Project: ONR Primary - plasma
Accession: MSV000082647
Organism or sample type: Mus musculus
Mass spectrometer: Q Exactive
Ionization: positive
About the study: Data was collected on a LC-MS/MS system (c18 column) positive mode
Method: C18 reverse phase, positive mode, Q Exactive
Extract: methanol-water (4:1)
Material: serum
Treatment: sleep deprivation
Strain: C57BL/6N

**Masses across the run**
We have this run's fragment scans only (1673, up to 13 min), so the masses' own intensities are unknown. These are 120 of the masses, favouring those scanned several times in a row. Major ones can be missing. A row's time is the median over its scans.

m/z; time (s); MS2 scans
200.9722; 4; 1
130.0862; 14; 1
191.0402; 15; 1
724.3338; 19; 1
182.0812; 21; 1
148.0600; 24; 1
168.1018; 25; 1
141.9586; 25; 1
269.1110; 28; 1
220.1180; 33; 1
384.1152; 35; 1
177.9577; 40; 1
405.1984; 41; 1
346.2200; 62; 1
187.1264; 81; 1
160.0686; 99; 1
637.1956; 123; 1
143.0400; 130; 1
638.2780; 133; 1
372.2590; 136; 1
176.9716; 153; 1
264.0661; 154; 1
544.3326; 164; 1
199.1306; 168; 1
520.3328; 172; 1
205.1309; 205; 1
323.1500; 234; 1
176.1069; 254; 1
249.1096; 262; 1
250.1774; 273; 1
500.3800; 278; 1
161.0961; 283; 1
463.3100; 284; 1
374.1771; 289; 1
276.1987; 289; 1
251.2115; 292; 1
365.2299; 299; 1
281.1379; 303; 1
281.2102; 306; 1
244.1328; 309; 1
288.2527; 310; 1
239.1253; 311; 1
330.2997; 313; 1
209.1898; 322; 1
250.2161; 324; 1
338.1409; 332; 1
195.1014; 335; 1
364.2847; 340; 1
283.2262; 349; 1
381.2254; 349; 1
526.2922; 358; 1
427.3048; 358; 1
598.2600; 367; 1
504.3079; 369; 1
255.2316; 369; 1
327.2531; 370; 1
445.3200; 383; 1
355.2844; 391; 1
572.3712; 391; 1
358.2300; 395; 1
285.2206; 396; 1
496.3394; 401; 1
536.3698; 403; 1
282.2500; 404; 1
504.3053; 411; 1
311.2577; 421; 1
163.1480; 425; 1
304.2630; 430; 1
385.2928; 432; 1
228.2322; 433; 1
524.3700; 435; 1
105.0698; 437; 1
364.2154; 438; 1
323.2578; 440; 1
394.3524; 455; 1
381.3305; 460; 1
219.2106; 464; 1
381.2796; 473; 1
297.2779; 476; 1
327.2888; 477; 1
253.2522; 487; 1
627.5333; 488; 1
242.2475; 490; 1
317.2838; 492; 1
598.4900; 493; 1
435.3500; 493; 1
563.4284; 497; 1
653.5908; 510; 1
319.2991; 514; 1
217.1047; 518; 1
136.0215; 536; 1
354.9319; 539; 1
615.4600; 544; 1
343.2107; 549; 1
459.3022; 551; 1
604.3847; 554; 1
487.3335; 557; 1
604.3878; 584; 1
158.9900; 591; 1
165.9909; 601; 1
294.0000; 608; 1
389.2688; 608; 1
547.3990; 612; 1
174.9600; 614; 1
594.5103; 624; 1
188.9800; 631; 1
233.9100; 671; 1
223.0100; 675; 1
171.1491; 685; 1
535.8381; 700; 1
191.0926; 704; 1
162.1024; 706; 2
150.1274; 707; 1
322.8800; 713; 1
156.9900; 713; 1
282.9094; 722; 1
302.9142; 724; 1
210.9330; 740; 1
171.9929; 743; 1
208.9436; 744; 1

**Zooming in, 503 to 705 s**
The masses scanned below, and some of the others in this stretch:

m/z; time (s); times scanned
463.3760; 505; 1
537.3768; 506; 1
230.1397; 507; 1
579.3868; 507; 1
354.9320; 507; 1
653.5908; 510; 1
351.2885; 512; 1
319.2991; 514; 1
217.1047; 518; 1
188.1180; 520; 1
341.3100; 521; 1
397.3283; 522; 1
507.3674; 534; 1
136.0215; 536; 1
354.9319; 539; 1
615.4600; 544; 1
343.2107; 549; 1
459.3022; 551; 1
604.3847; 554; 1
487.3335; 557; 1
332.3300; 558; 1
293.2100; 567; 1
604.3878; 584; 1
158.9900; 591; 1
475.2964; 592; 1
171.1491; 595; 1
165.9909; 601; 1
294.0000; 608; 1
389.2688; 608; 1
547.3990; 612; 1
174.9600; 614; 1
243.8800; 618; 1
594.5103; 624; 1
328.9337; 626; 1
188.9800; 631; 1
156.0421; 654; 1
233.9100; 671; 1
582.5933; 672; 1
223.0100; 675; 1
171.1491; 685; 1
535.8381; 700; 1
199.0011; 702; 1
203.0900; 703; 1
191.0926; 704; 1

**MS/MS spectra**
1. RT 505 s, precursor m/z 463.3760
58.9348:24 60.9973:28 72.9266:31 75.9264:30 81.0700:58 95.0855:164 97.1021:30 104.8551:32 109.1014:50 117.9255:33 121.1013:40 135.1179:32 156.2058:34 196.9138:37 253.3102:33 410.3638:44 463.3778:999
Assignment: Fragments with one fitting formula: 121.1013 C9H13+, 109.1014 C8H13+, 95.0855 C7H11+, 81.0700 C6H9+.

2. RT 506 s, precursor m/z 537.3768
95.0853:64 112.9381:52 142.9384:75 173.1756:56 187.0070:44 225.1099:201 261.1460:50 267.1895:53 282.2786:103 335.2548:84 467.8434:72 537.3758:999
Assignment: The ion is C29H54NaO7+. This scan alone may not settle the call.

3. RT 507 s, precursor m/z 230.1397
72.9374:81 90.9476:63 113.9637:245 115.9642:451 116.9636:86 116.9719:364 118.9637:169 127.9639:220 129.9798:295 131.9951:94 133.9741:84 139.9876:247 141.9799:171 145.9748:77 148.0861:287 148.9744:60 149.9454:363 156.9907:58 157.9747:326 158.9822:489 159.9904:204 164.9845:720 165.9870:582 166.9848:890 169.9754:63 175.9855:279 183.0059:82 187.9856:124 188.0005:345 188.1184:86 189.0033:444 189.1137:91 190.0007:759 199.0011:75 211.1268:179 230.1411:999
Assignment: The ion is C12H16N5+. This scan alone may not settle the call. Much of the strong signal is not assigned to this ion.

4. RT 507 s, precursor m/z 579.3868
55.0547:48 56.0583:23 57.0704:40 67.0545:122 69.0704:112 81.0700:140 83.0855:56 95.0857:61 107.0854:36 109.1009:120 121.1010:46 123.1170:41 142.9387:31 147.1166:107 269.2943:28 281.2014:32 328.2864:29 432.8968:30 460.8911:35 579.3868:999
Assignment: Best ion formula, uncertain: C31H56NaO8+.
Peak formulas, by exact mass: 579.3868 = precursor; 147.1166 = C11H15+; 123.1170 = C9H15+; 121.1010 = C9H13+; 109.1009 = C8H13+; 107.0854 = C8H11+; 95.0857 = C7H11+; 83.0855 = C6H11+; 81.0700 = C6H9+; 69.0704 = C5H9+; 67.0545 = C5H7+; 57.0704 = C4H9+; 55.0547 = C4H7+

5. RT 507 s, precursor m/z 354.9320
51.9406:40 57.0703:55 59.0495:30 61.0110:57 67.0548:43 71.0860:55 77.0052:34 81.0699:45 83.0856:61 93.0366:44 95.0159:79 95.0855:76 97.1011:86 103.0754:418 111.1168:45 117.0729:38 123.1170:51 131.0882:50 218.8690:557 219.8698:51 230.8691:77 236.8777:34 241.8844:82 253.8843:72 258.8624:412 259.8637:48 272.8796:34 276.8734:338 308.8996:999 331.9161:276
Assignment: Likely inorganic or metal-containing ion.

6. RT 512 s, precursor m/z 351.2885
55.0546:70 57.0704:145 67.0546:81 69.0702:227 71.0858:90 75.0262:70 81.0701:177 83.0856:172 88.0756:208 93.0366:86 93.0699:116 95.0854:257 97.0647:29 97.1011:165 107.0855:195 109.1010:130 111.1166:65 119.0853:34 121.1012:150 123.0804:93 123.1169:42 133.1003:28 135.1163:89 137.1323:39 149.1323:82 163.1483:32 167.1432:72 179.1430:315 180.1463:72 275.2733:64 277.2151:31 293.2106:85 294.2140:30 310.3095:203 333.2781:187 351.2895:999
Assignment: [M+H]+ of C22H38O3; a weak lead is 3,4-Dimethyl-5-pentyl-2-furanundecanoic acid, CCCCCc1oc(CCCCCCCCCCC(=O)O)c(C)c1C or something close to it.
Peak formulas, by exact mass: 351.2895 = precursor; 333.2781 = C22H37O2+ loss of H2O; 293.2106 = C18H29O3+ loss of C4H10; 277.2151 = C18H29O2+ loss of C4H10O; 275.2733 = C20H35+ loss of C2H4O3; 179.1430 = C12H19O+; 167.1432 = C11H19O+; 163.1483 = C12H19+; 149.1323 = C11H17+; 137.1323 = C10H17+; 135.1163 = C10H15+; 133.1003 = C10H13+; 123.1169 = C9H15+; 123.0804 = C8H11O+; 121.1012 = C9H13+; 119.0853 = C9H11+; 111.1166 = C8H15+; 109.1010 = C8H13+; 107.0855 = C8H11+; 97.1011 = C7H13+; 97.0647 = C6H9O+; 95.0854 = C7H11+; 93.0699 = C7H9+; 83.0856 = C6H11+; 81.0701 = C6H9+; 71.0858 = C5H11+; 69.0702 = C5H9+; 67.0546 = C5H7+; 57.0704 = C4H9+; 55.0546 = C4H7+

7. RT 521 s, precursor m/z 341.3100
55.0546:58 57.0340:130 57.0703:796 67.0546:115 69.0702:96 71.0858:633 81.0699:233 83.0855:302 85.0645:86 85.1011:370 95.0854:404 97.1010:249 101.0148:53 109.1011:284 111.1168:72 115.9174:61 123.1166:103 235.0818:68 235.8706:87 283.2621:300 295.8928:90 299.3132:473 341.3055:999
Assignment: Fragments with one fitting formula: 123.1166 C9H15+, 111.1168 C8H15+, 109.1011 C8H13+, 97.1010 C7H13+, 95.0854 C7H11+, 85.1011 C6H13+, 85.0645 C5H9O+, 83.0855 C6H11+, 81.0699 C6H9+, 71.0858 C5H11+, 69.0702 C5H9+, 67.0546 C5H7+, 57.0703 C4H9+, 57.0340 C3H5O+, 55.0546 C4H7+.

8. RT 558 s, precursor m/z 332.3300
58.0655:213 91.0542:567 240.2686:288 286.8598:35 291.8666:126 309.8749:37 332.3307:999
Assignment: [M]+ of C23H42N; a weak lead is Benzyl-dimethyl-tetradecylammonium, CCCCCCCCCCCCCC[N+](C)(C)Cc1ccccc1 or something close to it. Likely class: Benzene and substituted derivatives.
Peak formulas, by exact mass: 332.3307 = precursor; 240.2686 = C16H34N+ loss of C7H8; 91.0542 = C7H7+; 58.0655 = C3H8N+

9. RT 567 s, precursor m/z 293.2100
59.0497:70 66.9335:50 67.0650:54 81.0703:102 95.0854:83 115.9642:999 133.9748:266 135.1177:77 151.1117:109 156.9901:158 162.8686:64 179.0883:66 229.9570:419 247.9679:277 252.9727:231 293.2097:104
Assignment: Fragments with one fitting formula: 151.1117 C10H15O+, 95.0854 C7H11+, 81.0703 C6H9+, 59.0497 C3H7O+.

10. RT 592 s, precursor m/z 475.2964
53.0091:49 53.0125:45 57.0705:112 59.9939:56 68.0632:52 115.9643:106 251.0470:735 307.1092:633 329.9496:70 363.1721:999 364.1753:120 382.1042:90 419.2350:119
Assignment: Tentatively bis(2,4-ditert-butylphenyl) hydrogen phosphate, CC(C)(C)c1ccc(OP(=O)(O)Oc2ccc(C(C)(C)C)cc2C(C)(C)C)c(C(C)(C)C)c1 (C28H43O4P, [M+H]+). Likely class: Organic phosphoric acids and derivatives.
Candidates for C28H43O4P [M+H]+, with the chance of each: bis(2,4-ditert-butylphenyl) hydrogen phosphate, CC(C)(C)c1ccc(OP(=O)(O)Oc2ccc(C(C)(C)C)cc2C(C)(C)C)c(C(C)(C)C)c1, p=0.57; something else, p=0.43
Peak formulas, by exact mass: 419.2350 = C24H36O4P+ loss of C4H8; 363.1721 = C20H28O4P+; 307.1092 = C16H20O4P+; 251.0470 = C12H12O4P+; 57.0705 = C4H9+

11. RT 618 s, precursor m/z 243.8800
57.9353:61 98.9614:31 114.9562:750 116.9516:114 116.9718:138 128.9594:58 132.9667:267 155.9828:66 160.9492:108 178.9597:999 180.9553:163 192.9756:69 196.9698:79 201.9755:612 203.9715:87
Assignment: Likely inorganic or metal-containing ion.

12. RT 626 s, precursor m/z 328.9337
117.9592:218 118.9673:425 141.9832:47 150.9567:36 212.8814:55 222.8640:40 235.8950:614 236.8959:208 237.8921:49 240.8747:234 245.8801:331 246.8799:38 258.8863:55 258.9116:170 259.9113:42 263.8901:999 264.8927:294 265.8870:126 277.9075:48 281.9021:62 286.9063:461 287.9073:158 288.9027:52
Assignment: Likely inorganic or metal-containing ion.

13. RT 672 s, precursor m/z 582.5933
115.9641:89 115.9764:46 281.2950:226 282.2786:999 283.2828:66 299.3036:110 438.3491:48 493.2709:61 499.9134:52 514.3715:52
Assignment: [M+NH4]+ of C36H72N2O2; a weak lead is N-[2-(hexadecanoylamino)ethyl]octadecanamide, CCCCCCCCCCCCCCCCCC(=O)NCCNC(=O)CCCCCCCCCCCCCCC or something close to it. This scan alone may not settle the call.
Peak formulas, by exact mass: 282.2786 = C18H36NO+; 281.2950 = C18H37N2+

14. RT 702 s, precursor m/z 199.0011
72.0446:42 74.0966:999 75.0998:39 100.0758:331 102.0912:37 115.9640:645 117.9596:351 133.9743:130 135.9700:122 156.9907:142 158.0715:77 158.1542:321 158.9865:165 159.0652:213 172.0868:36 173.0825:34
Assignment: Losses from the precursor: C2H2O to 156.9907.

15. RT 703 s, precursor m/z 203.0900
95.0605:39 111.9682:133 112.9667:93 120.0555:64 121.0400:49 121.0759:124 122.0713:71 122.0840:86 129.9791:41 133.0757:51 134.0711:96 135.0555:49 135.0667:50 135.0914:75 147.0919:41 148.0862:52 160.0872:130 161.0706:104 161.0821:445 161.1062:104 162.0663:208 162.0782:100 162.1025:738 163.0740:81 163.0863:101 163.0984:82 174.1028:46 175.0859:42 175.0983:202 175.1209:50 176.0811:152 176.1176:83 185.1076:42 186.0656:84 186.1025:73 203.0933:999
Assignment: Fragments with one fitting formula: 161.0821 C8H9N4+, 135.0914 C8H11N2+, 135.0667 C6H7N4+, 134.0711 C7H8N3+, 133.0757 C8H9N2+, 122.0713 C6H8N3+, 121.0759 C7H9N2+, 120.0555 C6H6N3+, 95.0605 C5H7N2+.

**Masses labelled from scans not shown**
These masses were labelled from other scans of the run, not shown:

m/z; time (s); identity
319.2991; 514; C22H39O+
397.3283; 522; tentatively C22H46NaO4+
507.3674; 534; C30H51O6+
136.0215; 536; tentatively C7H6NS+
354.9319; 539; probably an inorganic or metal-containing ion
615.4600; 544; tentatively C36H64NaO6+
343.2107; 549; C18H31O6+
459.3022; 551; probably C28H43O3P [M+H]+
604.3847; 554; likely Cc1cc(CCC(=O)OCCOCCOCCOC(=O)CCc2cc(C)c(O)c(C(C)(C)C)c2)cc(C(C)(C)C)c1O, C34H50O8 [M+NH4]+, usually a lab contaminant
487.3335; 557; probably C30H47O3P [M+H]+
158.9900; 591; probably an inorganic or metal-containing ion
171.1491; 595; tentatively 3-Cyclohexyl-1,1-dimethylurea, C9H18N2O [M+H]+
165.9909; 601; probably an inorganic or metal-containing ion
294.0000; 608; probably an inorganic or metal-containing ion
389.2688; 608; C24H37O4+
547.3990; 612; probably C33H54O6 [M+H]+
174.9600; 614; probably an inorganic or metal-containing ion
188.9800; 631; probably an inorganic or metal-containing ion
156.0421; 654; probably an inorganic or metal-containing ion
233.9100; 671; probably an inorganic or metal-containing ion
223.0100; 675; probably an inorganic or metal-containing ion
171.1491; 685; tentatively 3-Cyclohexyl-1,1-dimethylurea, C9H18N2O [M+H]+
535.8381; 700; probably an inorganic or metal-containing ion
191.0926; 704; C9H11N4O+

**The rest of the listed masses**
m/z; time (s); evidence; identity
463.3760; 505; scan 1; unlabelled
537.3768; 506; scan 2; probably C29H54NaO7+
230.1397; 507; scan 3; probably C12H16N5+ (the spectrum may be mixed)
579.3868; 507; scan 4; tentatively C31H56NaO8+
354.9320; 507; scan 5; probably an inorganic or metal-containing ion
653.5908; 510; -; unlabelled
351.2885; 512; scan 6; tentatively 3,4-Dimethyl-5-pentyl-2-furanundecanoic acid or an isomer, C22H38O3 [M+H]+
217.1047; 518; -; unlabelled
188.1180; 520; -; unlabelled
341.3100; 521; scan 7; unlabelled
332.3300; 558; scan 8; tentatively Benzyl-dimethyl-tetradecylammonium or an isomer, C23H42N [M]+, usually a lab contaminant
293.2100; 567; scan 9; unlabelled
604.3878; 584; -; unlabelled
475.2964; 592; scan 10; tentatively bis(2,4-ditert-butylphenyl) hydrogen phosphate, C28H43O4P [M+H]+, usually a lab contaminant
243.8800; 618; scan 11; probably an inorganic or metal-containing ion
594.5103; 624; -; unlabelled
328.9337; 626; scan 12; probably an inorganic or metal-containing ion
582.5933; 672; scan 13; tentatively N-[2-(hexadecanoylamino)ethyl]octadecanamide or an isomer, C36H72N2O2 [M+NH4]+, usually a lab contaminant
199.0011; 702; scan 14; unlabelled
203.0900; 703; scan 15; unlabelled